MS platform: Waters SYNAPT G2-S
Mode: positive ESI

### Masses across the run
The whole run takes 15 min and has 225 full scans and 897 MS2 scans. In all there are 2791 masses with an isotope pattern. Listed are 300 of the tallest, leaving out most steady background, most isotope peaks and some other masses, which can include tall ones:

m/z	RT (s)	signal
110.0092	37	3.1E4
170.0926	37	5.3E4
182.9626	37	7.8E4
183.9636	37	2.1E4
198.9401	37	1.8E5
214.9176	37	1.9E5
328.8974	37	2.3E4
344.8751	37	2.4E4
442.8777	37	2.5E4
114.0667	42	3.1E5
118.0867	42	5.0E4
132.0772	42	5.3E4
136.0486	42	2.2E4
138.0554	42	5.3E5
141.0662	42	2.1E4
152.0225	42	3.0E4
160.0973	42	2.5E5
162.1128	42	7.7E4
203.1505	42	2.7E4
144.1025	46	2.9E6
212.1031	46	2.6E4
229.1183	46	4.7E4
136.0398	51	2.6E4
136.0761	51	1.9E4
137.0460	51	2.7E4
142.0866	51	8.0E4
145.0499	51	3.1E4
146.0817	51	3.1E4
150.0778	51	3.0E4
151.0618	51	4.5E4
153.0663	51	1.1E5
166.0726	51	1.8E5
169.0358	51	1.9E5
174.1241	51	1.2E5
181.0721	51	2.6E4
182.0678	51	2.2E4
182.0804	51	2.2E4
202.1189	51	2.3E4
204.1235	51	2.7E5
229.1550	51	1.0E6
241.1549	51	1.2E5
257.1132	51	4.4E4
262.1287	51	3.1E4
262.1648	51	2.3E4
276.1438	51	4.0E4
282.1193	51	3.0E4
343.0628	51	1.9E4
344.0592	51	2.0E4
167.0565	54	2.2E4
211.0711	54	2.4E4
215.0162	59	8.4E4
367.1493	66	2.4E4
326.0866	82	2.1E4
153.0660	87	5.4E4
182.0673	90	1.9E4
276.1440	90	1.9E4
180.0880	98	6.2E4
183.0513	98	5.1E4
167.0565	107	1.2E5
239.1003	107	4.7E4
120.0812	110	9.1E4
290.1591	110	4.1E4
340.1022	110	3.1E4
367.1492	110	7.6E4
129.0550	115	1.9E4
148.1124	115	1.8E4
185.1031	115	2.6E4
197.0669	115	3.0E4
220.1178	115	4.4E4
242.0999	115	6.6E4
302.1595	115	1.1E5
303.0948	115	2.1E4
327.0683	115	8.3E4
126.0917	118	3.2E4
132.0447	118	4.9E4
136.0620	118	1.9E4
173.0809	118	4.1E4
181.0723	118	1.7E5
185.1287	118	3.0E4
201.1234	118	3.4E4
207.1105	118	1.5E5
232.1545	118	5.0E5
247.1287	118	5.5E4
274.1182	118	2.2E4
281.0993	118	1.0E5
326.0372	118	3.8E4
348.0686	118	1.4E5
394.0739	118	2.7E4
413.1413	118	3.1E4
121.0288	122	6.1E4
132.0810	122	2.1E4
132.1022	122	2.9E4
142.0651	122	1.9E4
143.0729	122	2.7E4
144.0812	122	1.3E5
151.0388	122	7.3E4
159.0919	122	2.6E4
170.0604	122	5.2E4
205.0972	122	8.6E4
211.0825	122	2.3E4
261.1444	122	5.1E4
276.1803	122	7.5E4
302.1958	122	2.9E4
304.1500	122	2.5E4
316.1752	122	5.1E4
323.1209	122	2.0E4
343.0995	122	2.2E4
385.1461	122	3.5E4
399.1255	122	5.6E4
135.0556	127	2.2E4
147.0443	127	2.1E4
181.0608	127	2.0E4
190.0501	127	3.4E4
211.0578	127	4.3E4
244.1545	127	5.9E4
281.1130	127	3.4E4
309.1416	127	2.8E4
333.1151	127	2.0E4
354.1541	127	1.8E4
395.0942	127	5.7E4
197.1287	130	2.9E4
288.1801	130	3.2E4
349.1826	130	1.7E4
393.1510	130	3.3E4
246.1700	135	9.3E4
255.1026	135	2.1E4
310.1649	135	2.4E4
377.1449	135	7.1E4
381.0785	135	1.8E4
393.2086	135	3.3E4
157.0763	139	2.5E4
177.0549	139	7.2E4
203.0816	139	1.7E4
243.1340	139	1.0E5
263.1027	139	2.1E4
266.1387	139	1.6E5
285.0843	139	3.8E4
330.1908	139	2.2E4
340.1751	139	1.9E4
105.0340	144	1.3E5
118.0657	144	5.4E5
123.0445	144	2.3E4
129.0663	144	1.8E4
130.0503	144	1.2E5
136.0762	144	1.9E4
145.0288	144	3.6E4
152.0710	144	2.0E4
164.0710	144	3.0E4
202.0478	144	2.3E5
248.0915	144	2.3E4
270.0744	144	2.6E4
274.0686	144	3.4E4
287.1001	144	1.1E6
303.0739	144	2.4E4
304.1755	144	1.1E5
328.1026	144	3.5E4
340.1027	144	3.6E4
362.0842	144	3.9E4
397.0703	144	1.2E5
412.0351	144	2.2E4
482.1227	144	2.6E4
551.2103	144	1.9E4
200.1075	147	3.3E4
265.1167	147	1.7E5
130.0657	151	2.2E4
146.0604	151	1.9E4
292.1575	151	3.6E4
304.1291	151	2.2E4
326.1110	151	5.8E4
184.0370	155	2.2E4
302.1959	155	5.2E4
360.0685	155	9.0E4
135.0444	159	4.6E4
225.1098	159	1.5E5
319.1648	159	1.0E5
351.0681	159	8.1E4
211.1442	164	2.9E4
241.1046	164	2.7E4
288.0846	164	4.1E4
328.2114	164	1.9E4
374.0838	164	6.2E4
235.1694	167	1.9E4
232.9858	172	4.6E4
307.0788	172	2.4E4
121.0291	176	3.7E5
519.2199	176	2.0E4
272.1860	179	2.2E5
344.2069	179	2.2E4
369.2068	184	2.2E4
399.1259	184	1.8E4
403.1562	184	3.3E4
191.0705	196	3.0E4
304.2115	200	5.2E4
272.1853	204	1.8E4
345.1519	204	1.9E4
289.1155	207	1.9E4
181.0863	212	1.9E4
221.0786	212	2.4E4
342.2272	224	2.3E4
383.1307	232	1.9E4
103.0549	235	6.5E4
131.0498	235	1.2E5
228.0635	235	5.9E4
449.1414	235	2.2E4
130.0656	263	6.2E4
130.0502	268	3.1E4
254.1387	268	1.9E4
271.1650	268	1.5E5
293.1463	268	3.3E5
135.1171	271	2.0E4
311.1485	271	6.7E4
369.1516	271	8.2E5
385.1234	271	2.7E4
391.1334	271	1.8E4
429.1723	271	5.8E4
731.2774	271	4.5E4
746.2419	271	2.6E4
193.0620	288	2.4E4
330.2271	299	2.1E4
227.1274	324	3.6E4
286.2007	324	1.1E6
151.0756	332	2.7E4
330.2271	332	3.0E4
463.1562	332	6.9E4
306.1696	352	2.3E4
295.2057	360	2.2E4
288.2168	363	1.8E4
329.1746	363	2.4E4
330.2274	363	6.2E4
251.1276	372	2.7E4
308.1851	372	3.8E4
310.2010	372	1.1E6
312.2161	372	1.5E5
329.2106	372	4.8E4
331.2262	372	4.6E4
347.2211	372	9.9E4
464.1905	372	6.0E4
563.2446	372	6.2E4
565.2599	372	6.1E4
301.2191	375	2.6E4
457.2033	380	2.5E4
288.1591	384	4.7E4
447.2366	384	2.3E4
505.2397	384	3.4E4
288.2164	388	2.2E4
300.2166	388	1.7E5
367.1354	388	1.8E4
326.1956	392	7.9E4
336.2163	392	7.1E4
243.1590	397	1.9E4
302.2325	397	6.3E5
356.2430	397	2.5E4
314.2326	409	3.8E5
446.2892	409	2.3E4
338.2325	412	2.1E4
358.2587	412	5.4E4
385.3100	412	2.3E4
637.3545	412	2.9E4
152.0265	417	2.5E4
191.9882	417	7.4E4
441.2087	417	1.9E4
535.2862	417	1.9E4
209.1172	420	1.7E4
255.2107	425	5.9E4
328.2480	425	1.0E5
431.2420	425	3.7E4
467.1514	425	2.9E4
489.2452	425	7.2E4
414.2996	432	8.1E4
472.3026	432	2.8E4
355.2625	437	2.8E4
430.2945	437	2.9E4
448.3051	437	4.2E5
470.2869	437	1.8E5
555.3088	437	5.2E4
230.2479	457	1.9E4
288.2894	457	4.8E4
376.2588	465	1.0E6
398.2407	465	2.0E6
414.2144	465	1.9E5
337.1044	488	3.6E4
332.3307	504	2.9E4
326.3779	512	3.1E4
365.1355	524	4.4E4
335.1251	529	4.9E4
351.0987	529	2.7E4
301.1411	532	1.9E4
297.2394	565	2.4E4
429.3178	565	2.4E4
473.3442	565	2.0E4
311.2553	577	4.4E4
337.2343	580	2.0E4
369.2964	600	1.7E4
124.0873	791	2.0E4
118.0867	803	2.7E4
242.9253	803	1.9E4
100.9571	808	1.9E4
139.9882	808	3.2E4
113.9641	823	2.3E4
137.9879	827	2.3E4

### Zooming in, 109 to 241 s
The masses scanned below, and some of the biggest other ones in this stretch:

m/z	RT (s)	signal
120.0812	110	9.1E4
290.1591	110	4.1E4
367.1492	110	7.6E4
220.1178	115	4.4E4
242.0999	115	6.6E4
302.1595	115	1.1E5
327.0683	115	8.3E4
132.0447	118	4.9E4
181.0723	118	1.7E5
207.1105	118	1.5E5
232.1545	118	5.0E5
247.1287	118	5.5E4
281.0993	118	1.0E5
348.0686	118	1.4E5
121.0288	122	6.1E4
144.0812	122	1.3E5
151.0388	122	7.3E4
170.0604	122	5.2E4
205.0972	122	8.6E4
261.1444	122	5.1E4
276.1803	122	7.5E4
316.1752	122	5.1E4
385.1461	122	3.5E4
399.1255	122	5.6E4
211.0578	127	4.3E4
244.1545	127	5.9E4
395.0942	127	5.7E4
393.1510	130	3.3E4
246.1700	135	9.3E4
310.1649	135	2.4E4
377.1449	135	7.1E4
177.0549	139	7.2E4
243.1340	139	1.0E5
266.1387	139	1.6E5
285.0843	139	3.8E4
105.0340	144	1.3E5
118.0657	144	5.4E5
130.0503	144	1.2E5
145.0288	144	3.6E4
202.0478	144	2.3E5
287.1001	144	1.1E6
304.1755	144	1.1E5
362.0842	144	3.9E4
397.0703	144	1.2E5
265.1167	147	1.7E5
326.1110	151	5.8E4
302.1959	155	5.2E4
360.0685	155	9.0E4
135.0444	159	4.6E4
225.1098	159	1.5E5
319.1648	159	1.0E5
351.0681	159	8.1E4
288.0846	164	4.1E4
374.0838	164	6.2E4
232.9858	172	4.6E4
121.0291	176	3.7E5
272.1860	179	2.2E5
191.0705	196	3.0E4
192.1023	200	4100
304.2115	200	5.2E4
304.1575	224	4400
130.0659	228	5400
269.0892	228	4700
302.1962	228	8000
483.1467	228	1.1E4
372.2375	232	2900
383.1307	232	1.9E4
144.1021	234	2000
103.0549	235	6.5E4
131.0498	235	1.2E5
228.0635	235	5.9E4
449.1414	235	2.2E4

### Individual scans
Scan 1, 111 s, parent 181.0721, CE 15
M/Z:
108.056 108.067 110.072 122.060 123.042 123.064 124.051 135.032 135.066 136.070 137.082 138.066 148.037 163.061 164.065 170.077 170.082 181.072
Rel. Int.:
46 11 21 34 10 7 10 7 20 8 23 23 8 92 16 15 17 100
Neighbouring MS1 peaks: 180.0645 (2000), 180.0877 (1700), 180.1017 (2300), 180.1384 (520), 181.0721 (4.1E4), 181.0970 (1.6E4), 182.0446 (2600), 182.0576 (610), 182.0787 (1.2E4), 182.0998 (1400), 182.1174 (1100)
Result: Fragments: 163.061 C7H7N4O+, 138.066 C6H8N3O+, 137.082 C6H9N4+, 135.066 C6H7N4+, 110.072 C5H8N3+, 108.056 C5H6N3+. C7H9N4O2+; most likely C7H8N4O2 as [M+H]+. No structure assigned. Confidence 0.96.
Possible structures for C7H8N4O2 [M+H]+ (probability):
- Theobromine, Cn1cnc2c1c(=O)[nH]c(=O)n2C, p=0.22
- not listed, p=0.78

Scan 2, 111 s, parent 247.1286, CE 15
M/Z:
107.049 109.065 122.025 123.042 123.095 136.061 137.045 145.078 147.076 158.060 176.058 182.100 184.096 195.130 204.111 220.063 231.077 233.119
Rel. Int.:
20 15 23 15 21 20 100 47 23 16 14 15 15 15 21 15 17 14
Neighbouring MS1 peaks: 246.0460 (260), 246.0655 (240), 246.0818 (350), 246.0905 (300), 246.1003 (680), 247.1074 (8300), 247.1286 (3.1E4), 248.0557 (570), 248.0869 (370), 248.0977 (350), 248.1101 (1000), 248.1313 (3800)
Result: Ion formula probably C10H19N2O5+. A better scan would help confirm this. Confidence 0.68.

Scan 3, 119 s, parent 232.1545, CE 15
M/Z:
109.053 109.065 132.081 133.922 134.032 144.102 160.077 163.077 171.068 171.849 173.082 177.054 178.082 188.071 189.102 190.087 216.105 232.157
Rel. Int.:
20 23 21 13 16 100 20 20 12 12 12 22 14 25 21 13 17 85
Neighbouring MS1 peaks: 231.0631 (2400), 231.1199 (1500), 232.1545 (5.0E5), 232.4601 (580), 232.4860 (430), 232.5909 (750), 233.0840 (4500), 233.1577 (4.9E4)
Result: Precursor loses C3H9N to 173.082. Candidate ion formulas, none certain: C11H22NO4+, score 0.26. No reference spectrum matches.

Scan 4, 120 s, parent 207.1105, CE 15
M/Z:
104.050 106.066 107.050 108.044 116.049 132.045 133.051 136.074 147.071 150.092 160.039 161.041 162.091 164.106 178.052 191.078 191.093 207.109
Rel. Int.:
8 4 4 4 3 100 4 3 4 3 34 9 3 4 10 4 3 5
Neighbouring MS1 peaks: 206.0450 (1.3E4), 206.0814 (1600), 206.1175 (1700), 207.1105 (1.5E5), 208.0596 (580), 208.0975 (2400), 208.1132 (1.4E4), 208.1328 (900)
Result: The ion is C9H16N2NaO2+. This ion alone may not settle the call. Some main peaks are unassigned, so the spectrum may be mixed.

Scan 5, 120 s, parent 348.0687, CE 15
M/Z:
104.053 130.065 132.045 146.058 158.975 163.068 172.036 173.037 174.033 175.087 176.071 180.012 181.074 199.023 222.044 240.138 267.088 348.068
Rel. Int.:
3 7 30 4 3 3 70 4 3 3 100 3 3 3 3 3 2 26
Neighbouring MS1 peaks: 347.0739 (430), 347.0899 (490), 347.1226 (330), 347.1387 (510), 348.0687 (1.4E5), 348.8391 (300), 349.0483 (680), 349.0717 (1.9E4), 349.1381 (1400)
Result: Precursor loses C6H8O6 to 172.036. C14H15NNaO8+; most likely C14H15NO8 as [M+Na]+. No structure assigned. Confidence 0.72. Likely class: Organooxygen compounds. A better scan would help confirm this.

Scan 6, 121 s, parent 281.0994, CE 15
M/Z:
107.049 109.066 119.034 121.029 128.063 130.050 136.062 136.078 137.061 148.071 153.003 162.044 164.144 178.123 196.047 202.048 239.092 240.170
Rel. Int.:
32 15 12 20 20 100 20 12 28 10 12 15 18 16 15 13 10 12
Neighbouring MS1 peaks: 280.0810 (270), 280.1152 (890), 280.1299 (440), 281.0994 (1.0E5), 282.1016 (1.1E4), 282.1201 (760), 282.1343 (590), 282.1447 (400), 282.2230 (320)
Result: C10H13N6O4+; most likely C10H12N6O4 as [M+H]+. No structure assigned. A better scan would help confirm this. Confidence 0.73.
Possible structures for C10H12N6O4 [M+H]+ (probability):
- 3-hydroxy-2-(7H-purin-6-ylcarbamoylamino)butanoic acid, CC(O)C(NC(=O)Nc1ncnc2nc[nH]c12)C(=O)O, p=0.15
- not listed, p=0.85

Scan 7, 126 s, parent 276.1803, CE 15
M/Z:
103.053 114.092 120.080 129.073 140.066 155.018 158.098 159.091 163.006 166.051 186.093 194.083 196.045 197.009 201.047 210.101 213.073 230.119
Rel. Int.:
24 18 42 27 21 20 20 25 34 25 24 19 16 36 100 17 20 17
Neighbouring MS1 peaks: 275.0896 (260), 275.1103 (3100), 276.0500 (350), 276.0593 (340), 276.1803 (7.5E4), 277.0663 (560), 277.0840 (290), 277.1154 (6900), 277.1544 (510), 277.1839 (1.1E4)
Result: Formula: undetermined. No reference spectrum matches.

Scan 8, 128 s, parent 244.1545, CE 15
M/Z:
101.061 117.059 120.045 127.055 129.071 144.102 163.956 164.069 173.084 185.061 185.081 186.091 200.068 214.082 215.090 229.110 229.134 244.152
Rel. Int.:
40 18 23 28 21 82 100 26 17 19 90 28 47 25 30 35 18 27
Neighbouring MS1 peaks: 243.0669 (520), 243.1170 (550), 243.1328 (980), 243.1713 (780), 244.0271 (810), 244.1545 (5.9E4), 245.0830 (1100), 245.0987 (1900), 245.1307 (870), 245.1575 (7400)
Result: Precursor loses C3H9N to 185.081. Ion formula probably C12H22NO4+. A better scan would help confirm this. Some main peaks are unassigned, so the spectrum may be mixed.

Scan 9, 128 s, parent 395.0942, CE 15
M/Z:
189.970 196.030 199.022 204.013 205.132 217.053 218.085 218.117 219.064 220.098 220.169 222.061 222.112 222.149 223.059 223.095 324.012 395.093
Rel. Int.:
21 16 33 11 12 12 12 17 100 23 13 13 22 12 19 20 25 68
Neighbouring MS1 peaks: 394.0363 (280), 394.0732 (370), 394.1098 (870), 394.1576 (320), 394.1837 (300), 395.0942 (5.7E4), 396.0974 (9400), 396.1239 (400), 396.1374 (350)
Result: Precursor loses C6H8O6 to 219.064. Ion formula probably C16H20NaO10+. A better scan would help confirm this. Confidence 0.70.

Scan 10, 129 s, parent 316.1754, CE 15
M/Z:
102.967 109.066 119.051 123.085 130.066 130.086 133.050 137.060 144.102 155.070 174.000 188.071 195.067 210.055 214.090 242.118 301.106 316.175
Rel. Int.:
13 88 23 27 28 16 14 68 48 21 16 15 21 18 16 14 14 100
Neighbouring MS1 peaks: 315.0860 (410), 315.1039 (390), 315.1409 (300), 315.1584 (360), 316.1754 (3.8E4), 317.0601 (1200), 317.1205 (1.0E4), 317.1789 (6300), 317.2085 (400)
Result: Ion formula probably C15H26NO6+. A better scan would help confirm this.

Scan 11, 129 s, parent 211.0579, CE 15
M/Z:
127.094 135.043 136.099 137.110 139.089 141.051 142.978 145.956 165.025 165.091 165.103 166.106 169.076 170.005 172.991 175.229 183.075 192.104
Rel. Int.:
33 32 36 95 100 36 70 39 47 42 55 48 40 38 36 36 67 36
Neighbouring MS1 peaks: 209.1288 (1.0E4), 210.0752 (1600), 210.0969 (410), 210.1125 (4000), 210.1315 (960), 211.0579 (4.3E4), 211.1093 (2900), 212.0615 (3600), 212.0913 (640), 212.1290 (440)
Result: Formula: undetermined. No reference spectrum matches.

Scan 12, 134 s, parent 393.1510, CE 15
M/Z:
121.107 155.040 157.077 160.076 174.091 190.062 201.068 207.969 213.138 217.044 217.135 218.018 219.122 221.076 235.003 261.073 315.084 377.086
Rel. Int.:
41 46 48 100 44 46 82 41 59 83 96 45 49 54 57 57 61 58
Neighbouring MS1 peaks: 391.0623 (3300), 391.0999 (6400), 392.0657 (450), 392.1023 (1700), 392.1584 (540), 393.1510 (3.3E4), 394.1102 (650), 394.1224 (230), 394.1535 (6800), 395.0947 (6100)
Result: Tentatively COC(=O)NC(C(=O)OC)C(O)Cc1c(C)nc2n(C)c3nc[nH]c3c(=O)n12 (C16H20N6O6, [M+H]+). A better scan would help confirm this. Confidence 0.61.
Possible structures for C16H20N6O6 [M+H]+ (probability):
- COC(=O)NC(C(=O)OC)C(O)Cc1c(C)nc2n(C)c3nc[nH]c3c(=O)n12, p=0.61
- not listed, p=0.39

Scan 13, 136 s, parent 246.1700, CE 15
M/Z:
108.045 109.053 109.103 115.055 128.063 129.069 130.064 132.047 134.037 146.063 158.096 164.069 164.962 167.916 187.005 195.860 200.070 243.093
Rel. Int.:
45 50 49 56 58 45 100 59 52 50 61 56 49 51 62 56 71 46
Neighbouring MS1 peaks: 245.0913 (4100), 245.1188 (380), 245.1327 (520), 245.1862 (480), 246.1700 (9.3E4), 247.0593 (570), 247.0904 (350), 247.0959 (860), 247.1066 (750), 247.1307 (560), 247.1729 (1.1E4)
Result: Ion formula probably C12H24NO4+. A better scan would help confirm this. Some main peaks are unassigned, so the spectrum may be mixed.

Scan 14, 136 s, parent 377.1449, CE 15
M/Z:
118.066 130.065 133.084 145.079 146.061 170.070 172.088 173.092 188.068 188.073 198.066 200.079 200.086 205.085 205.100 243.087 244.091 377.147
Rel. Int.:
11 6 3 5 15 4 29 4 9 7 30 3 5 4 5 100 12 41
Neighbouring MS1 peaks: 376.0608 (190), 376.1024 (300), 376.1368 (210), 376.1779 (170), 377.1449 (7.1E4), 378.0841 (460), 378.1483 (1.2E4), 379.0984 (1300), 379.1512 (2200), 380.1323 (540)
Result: Peaks explained: 198.066 C11H8N3O+, 172.088 C10H10N3+, 146.061 C9H8NO+, 118.066 C8H8N+. Likely Riboflavin, Cc1cc2nc3c(=O)[nH]c(=O)nc-3n(CC(O)C(O)C(O)CO)c2cc1C (C17H20N4O6, [M+H]+). Confidence 0.85.
Possible structures for C17H20N4O6 [M+H]+ (probability):
- Riboflavin, Cc1cc2nc3c(=O)[nH]c(=O)nc-3n(CC(O)C(O)C(O)CO)c2cc1C, p=0.85
- not listed, p=0.15

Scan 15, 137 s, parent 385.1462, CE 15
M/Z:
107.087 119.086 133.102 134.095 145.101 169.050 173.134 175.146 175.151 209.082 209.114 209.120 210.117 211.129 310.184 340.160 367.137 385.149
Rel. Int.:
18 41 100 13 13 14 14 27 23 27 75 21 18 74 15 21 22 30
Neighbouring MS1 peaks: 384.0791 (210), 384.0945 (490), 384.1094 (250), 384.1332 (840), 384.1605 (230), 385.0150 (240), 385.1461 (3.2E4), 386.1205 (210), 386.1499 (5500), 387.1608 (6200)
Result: Precursor loses H2O to 367.137, C6H8O6 to 209.114. Ion formula probably C16H26NaO9+. A better scan would help confirm this. Confidence 0.80.

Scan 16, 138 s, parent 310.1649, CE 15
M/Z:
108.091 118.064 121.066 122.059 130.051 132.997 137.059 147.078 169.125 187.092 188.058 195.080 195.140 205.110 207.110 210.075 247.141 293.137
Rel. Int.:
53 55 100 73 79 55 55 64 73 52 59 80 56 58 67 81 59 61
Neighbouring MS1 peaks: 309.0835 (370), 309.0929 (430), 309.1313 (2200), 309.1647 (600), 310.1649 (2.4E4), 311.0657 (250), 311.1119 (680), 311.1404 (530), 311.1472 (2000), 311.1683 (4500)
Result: The ion is C16H24NO5+. A better scan would help confirm this. Some main peaks are unassigned, so the spectrum may be mixed.

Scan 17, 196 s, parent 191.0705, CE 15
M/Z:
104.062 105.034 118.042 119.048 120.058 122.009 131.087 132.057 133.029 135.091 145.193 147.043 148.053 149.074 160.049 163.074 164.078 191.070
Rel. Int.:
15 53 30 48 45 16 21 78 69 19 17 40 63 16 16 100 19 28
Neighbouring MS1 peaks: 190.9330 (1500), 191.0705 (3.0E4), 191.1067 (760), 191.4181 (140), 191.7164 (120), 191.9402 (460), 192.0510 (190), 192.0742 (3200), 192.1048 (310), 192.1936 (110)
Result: The ion is C11H11O3+. Confidence 1.00.

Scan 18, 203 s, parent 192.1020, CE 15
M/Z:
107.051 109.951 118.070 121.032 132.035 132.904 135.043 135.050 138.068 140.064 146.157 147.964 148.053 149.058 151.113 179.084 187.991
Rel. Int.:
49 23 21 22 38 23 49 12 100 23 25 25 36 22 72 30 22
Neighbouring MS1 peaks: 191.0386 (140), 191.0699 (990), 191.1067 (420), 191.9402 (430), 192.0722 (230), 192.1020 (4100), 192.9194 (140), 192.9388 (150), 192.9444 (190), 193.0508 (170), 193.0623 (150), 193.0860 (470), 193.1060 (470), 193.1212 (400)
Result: Assigned product ions: 135.043 C8H7O2+, 107.051 C7H7O+. Ion formula probably C11H14NO2+.

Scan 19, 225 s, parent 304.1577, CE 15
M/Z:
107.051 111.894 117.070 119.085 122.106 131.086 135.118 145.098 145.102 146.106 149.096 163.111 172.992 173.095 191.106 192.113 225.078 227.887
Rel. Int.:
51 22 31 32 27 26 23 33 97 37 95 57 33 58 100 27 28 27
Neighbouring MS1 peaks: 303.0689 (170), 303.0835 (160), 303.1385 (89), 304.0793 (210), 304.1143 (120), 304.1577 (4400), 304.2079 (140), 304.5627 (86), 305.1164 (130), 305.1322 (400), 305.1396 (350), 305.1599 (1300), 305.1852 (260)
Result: Fragments with one fitting formula: 145.102 C11H13+, 135.118 C10H15+, 131.086 C10H11+, 117.070 C9H9+. Formula: undetermined. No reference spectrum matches.

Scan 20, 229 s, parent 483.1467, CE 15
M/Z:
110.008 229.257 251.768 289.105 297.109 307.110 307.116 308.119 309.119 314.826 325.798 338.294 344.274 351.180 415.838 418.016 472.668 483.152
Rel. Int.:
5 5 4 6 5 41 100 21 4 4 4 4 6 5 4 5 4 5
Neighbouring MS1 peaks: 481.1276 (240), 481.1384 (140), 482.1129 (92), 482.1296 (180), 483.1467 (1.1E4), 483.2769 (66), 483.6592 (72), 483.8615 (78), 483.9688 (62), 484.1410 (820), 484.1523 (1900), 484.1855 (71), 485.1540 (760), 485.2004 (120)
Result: Precursor loses C6H8O6 to 307.116. Ion formula probably C20H28NaO12+. A better scan would help confirm this. Confidence 0.75.

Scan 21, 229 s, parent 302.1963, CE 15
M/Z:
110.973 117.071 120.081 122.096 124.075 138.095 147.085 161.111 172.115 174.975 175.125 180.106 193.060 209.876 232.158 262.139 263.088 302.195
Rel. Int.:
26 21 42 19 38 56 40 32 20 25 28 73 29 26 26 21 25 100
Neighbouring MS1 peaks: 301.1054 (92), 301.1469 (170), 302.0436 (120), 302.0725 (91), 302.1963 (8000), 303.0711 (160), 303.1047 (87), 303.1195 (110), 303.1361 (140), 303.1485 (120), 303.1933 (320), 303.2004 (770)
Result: Ion formula probably C15H28NO5+. This ion alone may not settle the call. Some main peaks are unassigned, so the spectrum may be mixed.

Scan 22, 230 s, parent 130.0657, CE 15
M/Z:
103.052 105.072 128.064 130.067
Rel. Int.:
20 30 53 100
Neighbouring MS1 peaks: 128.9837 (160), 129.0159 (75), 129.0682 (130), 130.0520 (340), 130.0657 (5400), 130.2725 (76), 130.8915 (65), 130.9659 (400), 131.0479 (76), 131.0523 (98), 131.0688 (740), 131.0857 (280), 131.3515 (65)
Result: The ion is C9H8N+. A better scan would help confirm this.

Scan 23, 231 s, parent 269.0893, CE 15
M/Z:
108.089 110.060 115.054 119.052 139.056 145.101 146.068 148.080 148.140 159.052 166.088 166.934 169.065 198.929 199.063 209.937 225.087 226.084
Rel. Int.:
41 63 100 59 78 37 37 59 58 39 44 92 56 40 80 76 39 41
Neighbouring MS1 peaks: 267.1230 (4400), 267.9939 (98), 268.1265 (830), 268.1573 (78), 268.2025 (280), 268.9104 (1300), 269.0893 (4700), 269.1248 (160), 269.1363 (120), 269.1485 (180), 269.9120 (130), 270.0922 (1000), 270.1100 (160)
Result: Precursor loses HNCO to 226.084. Ion formula probably C13H14N2NaO3+. This ion alone may not settle the call. Some main peaks are unassigned, so the spectrum may be mixed.

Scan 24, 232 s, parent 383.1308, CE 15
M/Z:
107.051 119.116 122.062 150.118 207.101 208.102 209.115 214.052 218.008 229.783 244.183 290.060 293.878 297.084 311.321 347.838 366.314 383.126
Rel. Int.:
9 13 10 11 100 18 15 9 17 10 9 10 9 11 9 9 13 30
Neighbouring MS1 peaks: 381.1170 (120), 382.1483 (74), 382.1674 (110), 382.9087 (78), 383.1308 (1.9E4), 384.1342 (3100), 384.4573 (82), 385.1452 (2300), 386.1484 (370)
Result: Precursor loses C6H8O6 to 207.101. C16H24NaO9+; most likely C16H24O9 as [M+Na]+. No structure assigned. A better scan would help confirm this. Confidence 0.71.

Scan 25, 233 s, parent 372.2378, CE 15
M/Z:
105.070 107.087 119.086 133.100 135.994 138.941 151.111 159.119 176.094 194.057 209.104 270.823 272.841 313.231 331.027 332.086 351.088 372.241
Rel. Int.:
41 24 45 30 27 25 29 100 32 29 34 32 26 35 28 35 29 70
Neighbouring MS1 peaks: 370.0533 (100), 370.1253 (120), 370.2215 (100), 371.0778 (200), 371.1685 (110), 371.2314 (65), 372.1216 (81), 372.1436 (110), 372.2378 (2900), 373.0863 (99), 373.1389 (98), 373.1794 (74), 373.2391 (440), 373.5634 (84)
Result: Ion formula probably C19H34NO6+. This ion alone may not settle the call. Some main peaks are unassigned, so the spectrum may be mixed.

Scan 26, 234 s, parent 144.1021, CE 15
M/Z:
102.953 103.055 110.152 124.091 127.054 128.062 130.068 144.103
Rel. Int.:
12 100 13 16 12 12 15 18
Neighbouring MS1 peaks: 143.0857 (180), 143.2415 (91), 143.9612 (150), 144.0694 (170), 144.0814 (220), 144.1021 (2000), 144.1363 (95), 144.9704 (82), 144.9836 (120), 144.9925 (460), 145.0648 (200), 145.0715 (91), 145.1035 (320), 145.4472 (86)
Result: Ion formula probably C7H14NO2+. Some main peaks are unassigned, so the spectrum may be mixed. The spectrum may be mixed.

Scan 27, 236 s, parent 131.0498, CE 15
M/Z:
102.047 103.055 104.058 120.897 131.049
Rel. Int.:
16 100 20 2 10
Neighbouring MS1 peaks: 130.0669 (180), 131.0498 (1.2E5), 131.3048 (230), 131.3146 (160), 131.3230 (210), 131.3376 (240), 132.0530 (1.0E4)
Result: Precursor loses CO to 103.055. The ion is C9H7O+. A better scan would help confirm this. Confidence 0.95.

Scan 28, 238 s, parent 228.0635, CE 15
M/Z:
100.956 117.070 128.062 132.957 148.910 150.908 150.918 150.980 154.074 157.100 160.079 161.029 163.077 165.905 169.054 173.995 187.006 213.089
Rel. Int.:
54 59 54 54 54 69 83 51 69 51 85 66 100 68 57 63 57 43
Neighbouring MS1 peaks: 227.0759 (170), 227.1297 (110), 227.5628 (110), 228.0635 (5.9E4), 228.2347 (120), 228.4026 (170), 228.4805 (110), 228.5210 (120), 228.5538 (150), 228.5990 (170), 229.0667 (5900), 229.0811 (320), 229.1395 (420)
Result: Ion formula probably C8H11N4O2S+. What was isolated is the M+1 isotope of that ion.

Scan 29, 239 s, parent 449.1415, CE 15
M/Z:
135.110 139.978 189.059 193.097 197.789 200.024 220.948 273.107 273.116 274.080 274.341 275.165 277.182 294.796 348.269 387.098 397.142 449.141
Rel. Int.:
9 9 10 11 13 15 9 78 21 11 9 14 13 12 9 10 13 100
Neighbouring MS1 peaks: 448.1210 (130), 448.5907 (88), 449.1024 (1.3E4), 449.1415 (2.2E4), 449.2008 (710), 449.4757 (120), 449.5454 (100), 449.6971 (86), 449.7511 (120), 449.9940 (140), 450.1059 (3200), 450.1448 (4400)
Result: Ion formula probably C20H26NaO10+. A better scan would help confirm this.

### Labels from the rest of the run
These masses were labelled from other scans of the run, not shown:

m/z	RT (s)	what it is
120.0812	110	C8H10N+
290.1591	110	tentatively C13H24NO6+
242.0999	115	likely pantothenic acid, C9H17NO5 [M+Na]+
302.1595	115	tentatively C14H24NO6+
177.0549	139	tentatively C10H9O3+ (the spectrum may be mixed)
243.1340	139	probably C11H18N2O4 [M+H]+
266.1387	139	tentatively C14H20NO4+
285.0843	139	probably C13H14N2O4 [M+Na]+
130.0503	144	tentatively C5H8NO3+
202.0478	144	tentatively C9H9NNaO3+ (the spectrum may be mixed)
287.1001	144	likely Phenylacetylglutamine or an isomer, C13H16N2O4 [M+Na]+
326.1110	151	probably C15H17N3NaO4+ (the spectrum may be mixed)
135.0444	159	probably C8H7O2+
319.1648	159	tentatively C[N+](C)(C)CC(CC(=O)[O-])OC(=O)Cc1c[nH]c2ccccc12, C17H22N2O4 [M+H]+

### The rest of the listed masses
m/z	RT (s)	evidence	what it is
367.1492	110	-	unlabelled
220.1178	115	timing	probably [M+H]+ of the molecule that gives 242.0999 (likely pantothenic acid)
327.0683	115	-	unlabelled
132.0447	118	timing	probably an in-source fragment of the molecule that gives 348.0686 (C14H15NO8)
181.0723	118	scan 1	probably C7H8N4O2 [M+H]+
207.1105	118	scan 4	probably C9H16N2NaO2+ (the spectrum may be mixed)
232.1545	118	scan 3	unlabelled
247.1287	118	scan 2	tentatively C10H19N2O5+
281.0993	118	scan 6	probably C10H12N6O4 [M+H]+
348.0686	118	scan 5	probably C14H15NO8 [M+Na]+
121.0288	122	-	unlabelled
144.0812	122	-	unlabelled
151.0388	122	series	probably an ethoxylated polymer, one of a series with steps of C2H4O
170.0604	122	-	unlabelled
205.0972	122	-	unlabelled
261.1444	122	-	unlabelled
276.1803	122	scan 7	unlabelled
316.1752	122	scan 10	tentatively C15H26NO6+
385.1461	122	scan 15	tentatively C16H26NaO9+
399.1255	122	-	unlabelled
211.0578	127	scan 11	unlabelled
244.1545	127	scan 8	tentatively C12H22NO4+ (the spectrum may be mixed)
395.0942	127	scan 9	tentatively C16H20NaO10+
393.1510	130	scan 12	tentatively COC(=O)NC(C(=O)OC)C(O)Cc1c(C)nc2n(C)c3nc[nH]c3c(=O)n12, C16H20N6O6 [M+H]+
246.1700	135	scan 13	tentatively C12H24NO4+ (the spectrum may be mixed)
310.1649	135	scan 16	probably C16H24NO5+ (the spectrum may be mixed)
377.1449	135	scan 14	likely Riboflavin, C17H20N4O6 [M+H]+
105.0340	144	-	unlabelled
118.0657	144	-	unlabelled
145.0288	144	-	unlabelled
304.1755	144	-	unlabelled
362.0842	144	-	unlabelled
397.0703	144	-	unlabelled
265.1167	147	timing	probably [M+H]+ of the molecule that gives 287.1001 (likely Phenylacetylglutamine or an isomer)
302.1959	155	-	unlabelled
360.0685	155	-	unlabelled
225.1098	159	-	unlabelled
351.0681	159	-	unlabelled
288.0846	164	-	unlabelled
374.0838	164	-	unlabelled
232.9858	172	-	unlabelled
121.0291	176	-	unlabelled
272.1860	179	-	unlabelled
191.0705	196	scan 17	C11H11O3+
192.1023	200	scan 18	tentatively C11H14NO2+
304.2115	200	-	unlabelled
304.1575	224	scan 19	unlabelled
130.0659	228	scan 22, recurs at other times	probably C9H8N+ (perhaps background, or a peak's tail)
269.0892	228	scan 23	tentatively C13H14N2NaO3+ (the spectrum may be mixed)
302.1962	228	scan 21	tentatively C15H28NO5+ (the spectrum may be mixed)
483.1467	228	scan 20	tentatively C20H28NaO12+
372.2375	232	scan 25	tentatively C19H34NO6+ (the spectrum may be mixed)
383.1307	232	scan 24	probably C16H24O9 [M+Na]+
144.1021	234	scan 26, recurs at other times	tentatively C7H14NO2+ (the spectrum may be mixed) (perhaps background, or a peak's tail)
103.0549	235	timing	probably an in-source fragment of the molecule that gives 131.0498 (C9H7O+)
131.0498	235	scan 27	probably C9H7O+
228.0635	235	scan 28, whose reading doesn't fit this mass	unlabelled
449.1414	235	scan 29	tentatively C20H26NaO10+

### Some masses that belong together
- At 115 s, 2 masses probably come from one molecule, likely pantothenic acid (C9H17NO5): 242.0999 [M+Na]+ and 220.1178 [M+H]+.
- At 118 s, 2 masses probably come from one molecule, C14H15NO8: 348.0686 [M+Na]+ and 132.0447 fragment.
- At 144 s, 2 masses probably come from one molecule, likely Phenylacetylglutamine or an isomer (C13H16N2O4): 287.1001 [M+Na]+ and 265.1167 [M+H]+.